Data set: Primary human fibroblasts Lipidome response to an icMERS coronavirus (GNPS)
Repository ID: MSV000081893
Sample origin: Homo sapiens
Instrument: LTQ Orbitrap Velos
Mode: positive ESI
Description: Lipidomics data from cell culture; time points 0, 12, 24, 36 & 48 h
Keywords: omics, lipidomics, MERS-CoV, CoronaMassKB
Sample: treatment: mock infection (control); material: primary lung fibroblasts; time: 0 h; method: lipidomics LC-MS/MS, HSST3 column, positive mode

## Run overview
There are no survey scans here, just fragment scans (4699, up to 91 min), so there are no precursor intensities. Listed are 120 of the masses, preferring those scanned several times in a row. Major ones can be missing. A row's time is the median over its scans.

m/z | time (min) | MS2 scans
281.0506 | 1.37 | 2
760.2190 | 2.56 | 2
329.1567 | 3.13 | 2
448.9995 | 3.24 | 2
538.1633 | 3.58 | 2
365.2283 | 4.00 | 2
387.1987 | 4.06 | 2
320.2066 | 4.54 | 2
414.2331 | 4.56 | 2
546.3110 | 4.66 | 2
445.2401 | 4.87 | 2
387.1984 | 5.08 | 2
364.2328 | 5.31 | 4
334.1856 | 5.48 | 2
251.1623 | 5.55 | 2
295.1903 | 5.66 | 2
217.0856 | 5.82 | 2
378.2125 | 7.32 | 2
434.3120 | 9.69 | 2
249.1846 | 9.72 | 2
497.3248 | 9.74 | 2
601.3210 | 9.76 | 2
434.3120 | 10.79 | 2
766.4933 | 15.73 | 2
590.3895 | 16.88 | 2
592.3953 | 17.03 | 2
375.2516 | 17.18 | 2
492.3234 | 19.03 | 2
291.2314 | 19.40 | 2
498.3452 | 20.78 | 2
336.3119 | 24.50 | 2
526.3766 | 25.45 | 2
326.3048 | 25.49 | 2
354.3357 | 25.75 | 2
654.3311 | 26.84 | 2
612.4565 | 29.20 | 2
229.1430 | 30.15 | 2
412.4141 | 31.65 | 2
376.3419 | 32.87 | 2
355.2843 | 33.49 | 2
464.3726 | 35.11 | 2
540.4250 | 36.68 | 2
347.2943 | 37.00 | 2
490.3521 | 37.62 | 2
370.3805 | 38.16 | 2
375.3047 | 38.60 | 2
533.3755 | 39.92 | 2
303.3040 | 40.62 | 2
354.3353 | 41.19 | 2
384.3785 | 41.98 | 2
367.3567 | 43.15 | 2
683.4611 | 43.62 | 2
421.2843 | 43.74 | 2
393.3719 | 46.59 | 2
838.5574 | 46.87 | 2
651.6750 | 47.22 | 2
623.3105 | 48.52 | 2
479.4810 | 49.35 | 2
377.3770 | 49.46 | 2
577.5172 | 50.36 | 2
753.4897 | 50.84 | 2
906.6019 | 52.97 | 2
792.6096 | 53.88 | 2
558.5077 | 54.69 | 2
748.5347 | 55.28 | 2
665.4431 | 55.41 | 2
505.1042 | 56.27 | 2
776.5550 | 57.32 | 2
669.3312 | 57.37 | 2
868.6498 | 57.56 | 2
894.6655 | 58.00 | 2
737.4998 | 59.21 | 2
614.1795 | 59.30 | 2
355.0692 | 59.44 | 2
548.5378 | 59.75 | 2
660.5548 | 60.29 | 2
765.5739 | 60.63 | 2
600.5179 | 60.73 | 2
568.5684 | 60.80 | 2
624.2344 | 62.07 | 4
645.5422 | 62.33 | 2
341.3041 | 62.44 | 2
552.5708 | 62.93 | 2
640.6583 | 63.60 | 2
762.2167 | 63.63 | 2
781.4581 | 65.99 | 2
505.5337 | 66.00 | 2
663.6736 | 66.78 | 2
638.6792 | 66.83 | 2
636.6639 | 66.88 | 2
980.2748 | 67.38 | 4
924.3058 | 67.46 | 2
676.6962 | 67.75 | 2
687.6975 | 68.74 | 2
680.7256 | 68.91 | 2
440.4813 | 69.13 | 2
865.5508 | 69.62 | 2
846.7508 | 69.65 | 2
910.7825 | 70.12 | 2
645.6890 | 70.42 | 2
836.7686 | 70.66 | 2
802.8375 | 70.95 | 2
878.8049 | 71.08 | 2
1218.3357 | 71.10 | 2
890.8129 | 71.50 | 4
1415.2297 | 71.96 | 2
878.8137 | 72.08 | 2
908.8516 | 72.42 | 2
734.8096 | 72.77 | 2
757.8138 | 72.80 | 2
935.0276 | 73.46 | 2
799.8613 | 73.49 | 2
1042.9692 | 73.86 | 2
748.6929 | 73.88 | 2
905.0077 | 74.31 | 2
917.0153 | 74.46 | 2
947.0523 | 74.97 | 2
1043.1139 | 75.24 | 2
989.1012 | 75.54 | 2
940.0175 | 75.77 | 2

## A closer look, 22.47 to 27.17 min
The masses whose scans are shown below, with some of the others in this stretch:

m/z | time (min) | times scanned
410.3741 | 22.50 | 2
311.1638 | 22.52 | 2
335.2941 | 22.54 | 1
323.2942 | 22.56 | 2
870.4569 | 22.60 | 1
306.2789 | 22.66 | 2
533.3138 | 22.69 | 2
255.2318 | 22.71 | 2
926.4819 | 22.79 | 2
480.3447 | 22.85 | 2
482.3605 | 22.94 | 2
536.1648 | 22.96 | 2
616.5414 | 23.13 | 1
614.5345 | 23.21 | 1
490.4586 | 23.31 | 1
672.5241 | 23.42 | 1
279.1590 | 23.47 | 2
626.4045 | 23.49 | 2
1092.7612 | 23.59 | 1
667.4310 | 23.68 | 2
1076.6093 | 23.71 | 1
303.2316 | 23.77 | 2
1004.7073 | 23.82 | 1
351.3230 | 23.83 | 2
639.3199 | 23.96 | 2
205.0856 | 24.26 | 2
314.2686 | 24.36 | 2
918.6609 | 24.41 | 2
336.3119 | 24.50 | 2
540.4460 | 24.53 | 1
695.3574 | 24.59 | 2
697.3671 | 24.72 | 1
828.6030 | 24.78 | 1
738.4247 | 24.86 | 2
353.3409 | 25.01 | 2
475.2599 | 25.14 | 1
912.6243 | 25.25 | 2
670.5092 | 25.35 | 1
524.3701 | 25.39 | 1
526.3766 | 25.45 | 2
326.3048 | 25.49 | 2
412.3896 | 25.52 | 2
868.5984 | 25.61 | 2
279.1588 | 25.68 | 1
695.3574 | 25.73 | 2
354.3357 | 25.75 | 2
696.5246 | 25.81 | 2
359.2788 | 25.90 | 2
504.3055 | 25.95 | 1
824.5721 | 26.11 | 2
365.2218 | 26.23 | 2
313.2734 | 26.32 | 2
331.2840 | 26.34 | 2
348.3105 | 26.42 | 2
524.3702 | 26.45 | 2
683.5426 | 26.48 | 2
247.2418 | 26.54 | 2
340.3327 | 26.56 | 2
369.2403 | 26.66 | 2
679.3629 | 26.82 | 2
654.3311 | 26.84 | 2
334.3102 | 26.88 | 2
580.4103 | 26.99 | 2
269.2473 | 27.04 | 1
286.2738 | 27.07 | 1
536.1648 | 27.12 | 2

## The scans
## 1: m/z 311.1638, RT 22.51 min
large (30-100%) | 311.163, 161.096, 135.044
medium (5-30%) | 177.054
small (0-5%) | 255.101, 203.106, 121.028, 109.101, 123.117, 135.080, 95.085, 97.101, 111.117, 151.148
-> Neutral formula C20H22O3 ([M+H]+); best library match Avobenzone, SMILES COc1ccc(C(=O)CC(=O)c2ccc(C(C)(C)C)cc2)cc1.
Peaks: 311.163: precursor; 255.101: C16H15O3+ from *c1ccc(C(=O)CC(=O)c2ccc(OC)cc2)cc1; 203.106: C13H15O2+ from *C(=O)CC(=O)c1ccc(C(C)(C)C)cc1; 177.054: C10H9O3+ from *C(=O)CC(=O)c1ccc(OC)cc1; 161.096: C11H13O+ from *C(=O)c1ccc(C(C)(C)C)cc1; 135.044: C8H7O2+ methylenedioxybenzyl or methoxybenzoyl; 123.117: C9H15+; 111.117: C8H15+; 109.101: C8H13+; 97.101: C7H13+; 95.085: C7H11+

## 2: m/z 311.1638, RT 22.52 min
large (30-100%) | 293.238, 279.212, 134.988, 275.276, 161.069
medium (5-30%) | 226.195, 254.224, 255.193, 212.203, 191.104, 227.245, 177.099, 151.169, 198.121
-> Composition C20H23O3+; not identified further. A better scan would help confirm this.

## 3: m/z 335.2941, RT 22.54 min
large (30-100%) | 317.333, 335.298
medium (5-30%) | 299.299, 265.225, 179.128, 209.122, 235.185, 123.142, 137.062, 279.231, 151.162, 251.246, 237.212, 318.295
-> Ion formula probably C22H39O2+. A better scan would help confirm this. Much of the strong signal is not assigned to this ion.

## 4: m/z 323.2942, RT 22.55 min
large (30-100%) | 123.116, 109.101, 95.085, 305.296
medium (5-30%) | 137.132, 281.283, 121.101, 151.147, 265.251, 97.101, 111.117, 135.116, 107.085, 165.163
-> Composition C21H39O2+; not identified further. Confidence 1.00.
Peaks: 281.283: C19H37O+; 265.251: C18H33O+; 165.163: C12H21+; 151.147: C11H19+; 137.132: C10H17+; 135.116: C10H15+; 123.116: C9H15+; 121.101: C9H13+; 111.117: C8H15+; 109.101: C8H13+; 107.085: C8H11+; 97.101: C7H13+; 95.085: C7H11+

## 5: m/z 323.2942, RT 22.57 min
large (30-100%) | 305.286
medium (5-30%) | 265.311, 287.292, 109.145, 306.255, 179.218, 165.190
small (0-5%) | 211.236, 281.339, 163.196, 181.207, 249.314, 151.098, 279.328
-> C21H39O2+; most likely C21H38O2 as [M+H]+. No structure assigned.

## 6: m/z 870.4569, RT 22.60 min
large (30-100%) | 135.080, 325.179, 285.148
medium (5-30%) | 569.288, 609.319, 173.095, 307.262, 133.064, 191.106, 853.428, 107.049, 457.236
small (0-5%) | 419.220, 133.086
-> C54H64NO9+; most likely C54H60O9 as [M+NH4]+. No structure assigned. Confidence 0.82.
Peaks: 853.428: C54H61O9+; 609.319: C39H45O6+; 569.288: C36H41O6+; 457.236: C30H33O4+; 419.220: C27H31O4+; 325.179: C21H25O3+; 307.262: C20H35O2+; 285.148: C18H21O3+; 191.106: C12H15O2+; 173.095: C12H13O+; 135.080: C9H11O+; 133.064: C9H9O+; 107.049: C7H7O+
Candidates for C54H60O9 [M+NH4]+, with the chance of each: CC1(C)c2ccc(cc2)OCC(O)COc2ccc(cc2)C(C)(C)c2ccc(cc2)OCC(O)COc2ccc(cc2)C(C)(C)c2ccc(cc2)OCC(O)COc2ccc1cc2 (0.16); CC(C)(c1ccc(O)cc1)c1ccc(OCC(O)COc2ccc(C(C)(C)c3ccc(OCC(O)COc4ccc(C(C)(C)c5ccc(OCC6CO6)cc5)cc4)cc3)cc2)cc1 (in silico) (0.06); C=C(C)c1ccccc1OCC(O)COc1ccc(C(C)(C)c2ccc(OCC(O)COc3ccc(C(C)(C)c4ccc(OCC(O)COc5ccccc5)cc4)cc3)cc2)cc1 (in silico) (0.03); none of these (0.75)

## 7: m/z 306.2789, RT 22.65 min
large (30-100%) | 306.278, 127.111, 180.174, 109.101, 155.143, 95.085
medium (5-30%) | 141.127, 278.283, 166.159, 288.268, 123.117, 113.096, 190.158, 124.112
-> Composition C20H36NO+; not identified further. Confidence 0.98.
Peaks: 306.278: precursor; 288.268: C20H34N+; 278.283: C19H36N+; 190.158: C13H20N+; 180.174: C12H22N+; 166.159: C11H20N+; 155.143: C10H19O+; 141.127: C9H17O+; 127.111: C8H15O+; 124.112: C8H14N+; 123.117: C9H15+; 113.096: C7H13O+; 109.101: C8H13+; 95.085: C7H11+

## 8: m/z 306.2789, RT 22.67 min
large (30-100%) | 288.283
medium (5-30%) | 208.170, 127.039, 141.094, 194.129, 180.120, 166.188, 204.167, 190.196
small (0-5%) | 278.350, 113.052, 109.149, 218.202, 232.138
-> Ion formula probably C20H36NO+. Much of the strong signal is not assigned to this ion.

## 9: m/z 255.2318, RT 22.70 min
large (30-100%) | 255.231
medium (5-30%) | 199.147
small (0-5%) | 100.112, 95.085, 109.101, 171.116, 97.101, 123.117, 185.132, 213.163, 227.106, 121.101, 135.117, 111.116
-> Ion formula probably C16H31O2+.

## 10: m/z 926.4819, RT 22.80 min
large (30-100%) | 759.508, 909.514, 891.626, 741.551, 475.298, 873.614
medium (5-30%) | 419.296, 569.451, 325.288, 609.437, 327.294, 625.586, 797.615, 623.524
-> Composition C57H68NO10+; not identified further. A better scan would help confirm this. Much of the strong signal is not assigned to this ion.

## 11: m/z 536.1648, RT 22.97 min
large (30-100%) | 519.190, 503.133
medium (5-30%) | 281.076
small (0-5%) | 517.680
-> Likely siloxane background ion. A better scan would help confirm this. Confidence 0.93.

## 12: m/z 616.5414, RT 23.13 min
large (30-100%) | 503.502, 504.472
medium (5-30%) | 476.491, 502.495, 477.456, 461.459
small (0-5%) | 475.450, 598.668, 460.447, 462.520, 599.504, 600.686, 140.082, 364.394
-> Likely inorganic or metal-containing ion. A better scan would help confirm this. Confidence 0.75.

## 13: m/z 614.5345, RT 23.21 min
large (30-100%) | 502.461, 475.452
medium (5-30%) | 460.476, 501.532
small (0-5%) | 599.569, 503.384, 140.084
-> Likely inorganic or metal-containing ion. A better scan would help confirm this. Confidence 0.78.

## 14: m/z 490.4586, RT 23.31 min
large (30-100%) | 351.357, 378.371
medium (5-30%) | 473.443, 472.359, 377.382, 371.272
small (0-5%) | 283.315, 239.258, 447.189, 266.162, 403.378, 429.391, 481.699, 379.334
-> Ion formula probably C28H56N7+. A better scan would help confirm this.

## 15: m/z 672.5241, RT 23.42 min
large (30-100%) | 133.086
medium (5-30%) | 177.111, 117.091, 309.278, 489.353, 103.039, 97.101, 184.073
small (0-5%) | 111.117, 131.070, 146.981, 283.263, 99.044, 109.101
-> C34H74NO11+; most likely C34H70O11 as [M+NH4]+. No structure assigned. A better scan would help confirm this. Confidence 0.89.
Peaks: 309.278: C20H37O2+; 177.111: C8H17O4+; 133.086: C6H13O3+; 131.070: C6H11O3+; 117.091: C6H13O2+; 111.117: C8H15+; 103.039: C4H7O3+; 97.101: C7H13+
Candidates for C34H70O11 [M+NH4]+, with the chance of each: CCCCCCCCCCCCCCOCCOCCOCCOCCOCCOCCOCCOCCOCCOCCO (0.44); none of these (0.56)

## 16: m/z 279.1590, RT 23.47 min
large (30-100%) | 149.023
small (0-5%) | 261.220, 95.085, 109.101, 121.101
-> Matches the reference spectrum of Dibutyl phthalate. Formula C16H22O4, ion [M+H]+, structure CCCCOC(=O)c1ccccc1C(=O)OCCCC. Regioisomers cannot be ruled out by MS2.
Peaks: 149.023: C8H5O3+; 121.101: C9H13+; 109.101: C8H13+; 95.085: C7H11+

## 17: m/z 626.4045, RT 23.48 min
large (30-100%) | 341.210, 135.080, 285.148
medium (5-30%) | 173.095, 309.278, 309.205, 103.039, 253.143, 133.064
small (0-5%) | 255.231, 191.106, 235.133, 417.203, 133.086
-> C37H56NO7+; most likely C37H52O7 as [M+NH4]+. No structure assigned. Confidence 0.95.
Peaks: 341.210: C22H29O3+; 309.278: C20H37O2+; 309.205: C18H29O4+; 285.148: C18H21O3+; 255.231: C16H31O2+; 253.143: C14H21O4+; 173.095: C12H13O+; 135.080: C9H11O+; 133.064: C9H9O+; 103.039: C4H7O3+

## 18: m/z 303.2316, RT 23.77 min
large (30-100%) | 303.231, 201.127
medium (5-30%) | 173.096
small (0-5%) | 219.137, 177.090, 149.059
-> Composition C20H31O2+; not identified further. Confidence 0.99.
Peaks: 303.231: precursor; 219.137: C14H19O2+; 201.127: C14H17O+; 177.090: C11H13O2+; 173.096: C12H13O+

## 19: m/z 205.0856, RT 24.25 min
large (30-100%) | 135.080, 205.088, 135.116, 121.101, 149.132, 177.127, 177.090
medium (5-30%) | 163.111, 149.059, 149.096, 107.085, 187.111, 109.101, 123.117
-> Composition C12H13O3+; not identified further. Confidence 0.94.
Peaks: 177.090: C11H13O2+; 149.096: C10H13O+; 149.059: C9H9O2+; 135.080: C9H11O+; 121.101: C9H13+; 107.085: C8H11+

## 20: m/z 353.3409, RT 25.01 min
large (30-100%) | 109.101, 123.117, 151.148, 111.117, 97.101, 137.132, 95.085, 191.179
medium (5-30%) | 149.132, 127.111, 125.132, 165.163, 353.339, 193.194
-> C23H45O2+; most likely C23H44O2 as [M+H]+. No structure assigned. Confidence 0.93.
Peaks: 353.339: precursor; 193.194: C14H25+; 191.179: C14H23+; 165.163: C12H21+; 151.148: C11H19+; 149.132: C11H17+; 137.132: C10H17+; 127.111: C8H15O+; 125.132: C9H17+; 123.117: C9H15+; 111.117: C8H15+; 109.101: C8H13+; 97.101: C7H13+; 95.085: C7H11+

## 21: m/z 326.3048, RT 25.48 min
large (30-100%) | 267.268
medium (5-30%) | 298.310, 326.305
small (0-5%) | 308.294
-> C20H40NO2+; most likely C20H39NO2 as [M+H]+. No structure assigned. Confidence 0.74.
Peaks: 326.305: precursor; 308.294: C20H38NO+; 298.310: C19H40NO+; 267.268: C18H35O+
Candidates for C20H39NO2 [M+H]+, with the chance of each: N-(2-oxoethyl)octadecanamide, CCCCCCCCCCCCCCCCCC(=O)NCC=O (0.13); none of these (0.87)

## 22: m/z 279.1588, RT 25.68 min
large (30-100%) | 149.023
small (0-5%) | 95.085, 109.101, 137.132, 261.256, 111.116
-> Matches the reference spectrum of Dibutyl phthalate. Formula C16H22O4, ion [M+H]+, structure CCCCOC(=O)c1ccccc1C(=O)OCCCC. Regioisomers cannot be ruled out by MS2.
Peaks: 149.023: C8H5O3+; 137.132: C10H17+; 109.101: C8H13+; 95.085: C7H11+

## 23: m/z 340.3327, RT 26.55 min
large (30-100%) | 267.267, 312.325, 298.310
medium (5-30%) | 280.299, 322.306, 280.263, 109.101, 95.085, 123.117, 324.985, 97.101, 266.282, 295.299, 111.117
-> Formula candidates: C20H42N3O+ 0.10. By mass alone: 123.117 C9H15+, 111.117 C8H15+, 109.101 C8H13+, 97.101 C7H13+, 95.085 C7H11+.

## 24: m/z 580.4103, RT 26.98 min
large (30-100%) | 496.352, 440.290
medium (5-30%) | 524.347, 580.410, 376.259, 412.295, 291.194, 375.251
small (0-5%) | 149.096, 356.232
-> Ion formula probably C35H54N3O4+. Confidence 0.61.
Peaks: 580.410: precursor; 524.347: C31H46N3O4+; 496.352: C30H46N3O3+; 440.290: C26H38N3O3+; 412.295: C25H38N3O2+; 376.259: C21H34N3O3+; 375.251: C23H35O4+; 291.194: C18H27O3+

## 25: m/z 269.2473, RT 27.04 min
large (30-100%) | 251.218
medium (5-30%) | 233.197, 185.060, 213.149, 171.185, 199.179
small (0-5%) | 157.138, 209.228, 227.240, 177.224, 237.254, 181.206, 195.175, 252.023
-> Ion formula probably C17H33O2+. Another ion of the same compound would help confirm this. Much of the strong signal is not assigned to this ion.

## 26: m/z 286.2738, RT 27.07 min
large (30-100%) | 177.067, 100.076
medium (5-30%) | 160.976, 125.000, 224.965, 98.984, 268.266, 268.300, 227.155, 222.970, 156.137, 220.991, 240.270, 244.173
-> C17H36NO2+; most likely C17H35NO2 as [M+H]+. No structure assigned.

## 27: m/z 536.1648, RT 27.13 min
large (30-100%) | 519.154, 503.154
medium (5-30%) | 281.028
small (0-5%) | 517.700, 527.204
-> Likely siloxane background ion. A better scan would help confirm this. Confidence 0.93.

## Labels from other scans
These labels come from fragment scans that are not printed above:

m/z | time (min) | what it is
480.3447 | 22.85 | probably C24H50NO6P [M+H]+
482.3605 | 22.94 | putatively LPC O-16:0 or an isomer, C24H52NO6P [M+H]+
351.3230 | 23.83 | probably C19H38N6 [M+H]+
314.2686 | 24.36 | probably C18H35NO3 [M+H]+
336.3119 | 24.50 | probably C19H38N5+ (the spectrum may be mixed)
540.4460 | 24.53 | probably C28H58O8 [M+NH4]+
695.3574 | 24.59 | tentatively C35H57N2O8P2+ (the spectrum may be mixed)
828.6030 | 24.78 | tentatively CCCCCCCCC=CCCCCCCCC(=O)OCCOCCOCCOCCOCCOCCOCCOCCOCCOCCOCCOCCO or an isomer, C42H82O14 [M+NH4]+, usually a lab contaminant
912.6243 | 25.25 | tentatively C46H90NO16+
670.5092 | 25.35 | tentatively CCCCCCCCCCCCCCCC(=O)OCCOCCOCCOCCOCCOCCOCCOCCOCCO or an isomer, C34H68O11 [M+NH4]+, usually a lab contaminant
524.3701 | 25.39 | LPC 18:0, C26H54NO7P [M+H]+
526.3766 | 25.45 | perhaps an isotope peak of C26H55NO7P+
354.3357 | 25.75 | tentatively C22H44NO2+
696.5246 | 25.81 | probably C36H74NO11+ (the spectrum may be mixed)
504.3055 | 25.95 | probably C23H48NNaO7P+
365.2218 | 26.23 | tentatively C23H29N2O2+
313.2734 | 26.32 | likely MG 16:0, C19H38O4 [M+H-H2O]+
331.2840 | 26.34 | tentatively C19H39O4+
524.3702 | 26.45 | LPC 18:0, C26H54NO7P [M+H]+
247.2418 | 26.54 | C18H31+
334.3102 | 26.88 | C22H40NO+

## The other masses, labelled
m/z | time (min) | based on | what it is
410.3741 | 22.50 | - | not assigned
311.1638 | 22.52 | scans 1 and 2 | putatively Avobenzone, C20H22O3 [M+H]+
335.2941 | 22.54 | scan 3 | tentatively C22H39O2+ (the spectrum may be mixed)
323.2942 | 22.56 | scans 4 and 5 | probably C21H38O2 [M+H]+
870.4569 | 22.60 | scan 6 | probably C54H60O9 [M+NH4]+
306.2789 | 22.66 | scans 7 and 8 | C20H36NO+
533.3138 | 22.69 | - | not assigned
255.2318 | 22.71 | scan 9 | tentatively C16H31O2+
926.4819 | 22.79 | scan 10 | probably C57H68NO10+ (the spectrum may be mixed)
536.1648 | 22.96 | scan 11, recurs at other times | probably a siloxane background ion (perhaps background, or a peak's tail)
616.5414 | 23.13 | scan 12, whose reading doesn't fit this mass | not assigned
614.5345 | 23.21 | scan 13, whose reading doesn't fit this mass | not assigned
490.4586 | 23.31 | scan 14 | tentatively C28H56N7+
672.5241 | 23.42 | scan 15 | probably C34H70O11 [M+NH4]+
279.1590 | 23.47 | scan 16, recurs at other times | putatively Dibutyl phthalate or an isomer, C16H22O4 [M+H]+, usually a lab contaminant (perhaps background, or a peak's tail)
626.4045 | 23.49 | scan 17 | probably C37H52O7 [M+NH4]+
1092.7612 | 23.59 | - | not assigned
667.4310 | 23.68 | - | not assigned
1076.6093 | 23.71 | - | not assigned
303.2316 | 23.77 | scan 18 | C20H31O2+
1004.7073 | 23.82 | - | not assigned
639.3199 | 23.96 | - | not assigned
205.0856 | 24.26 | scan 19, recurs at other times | C12H13O3+ (perhaps background, or a peak's tail)
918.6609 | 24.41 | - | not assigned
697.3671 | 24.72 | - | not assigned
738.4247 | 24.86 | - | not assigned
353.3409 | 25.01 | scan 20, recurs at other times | probably C23H44O2 [M+H]+ (perhaps background, or a peak's tail)
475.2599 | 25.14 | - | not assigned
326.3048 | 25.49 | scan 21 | probably C20H39NO2 [M+H]+
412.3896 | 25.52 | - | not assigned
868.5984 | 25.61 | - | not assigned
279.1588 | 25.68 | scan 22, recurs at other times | putatively Dibutyl phthalate or an isomer, C16H22O4 [M+H]+, usually a lab contaminant (perhaps background, or a peak's tail)
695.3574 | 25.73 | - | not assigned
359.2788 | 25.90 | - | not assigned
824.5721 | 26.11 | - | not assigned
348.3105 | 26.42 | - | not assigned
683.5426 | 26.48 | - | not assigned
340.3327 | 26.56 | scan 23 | not assigned
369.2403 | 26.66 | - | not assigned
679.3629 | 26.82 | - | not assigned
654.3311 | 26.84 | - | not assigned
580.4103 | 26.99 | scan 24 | tentatively C35H54N3O4+
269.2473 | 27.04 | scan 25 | tentatively C17H33O2+ (the spectrum may be mixed)
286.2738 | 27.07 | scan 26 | probably C17H35NO2 [M+H]+
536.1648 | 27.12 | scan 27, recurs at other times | probably a siloxane background ion (perhaps background, or a peak's tail)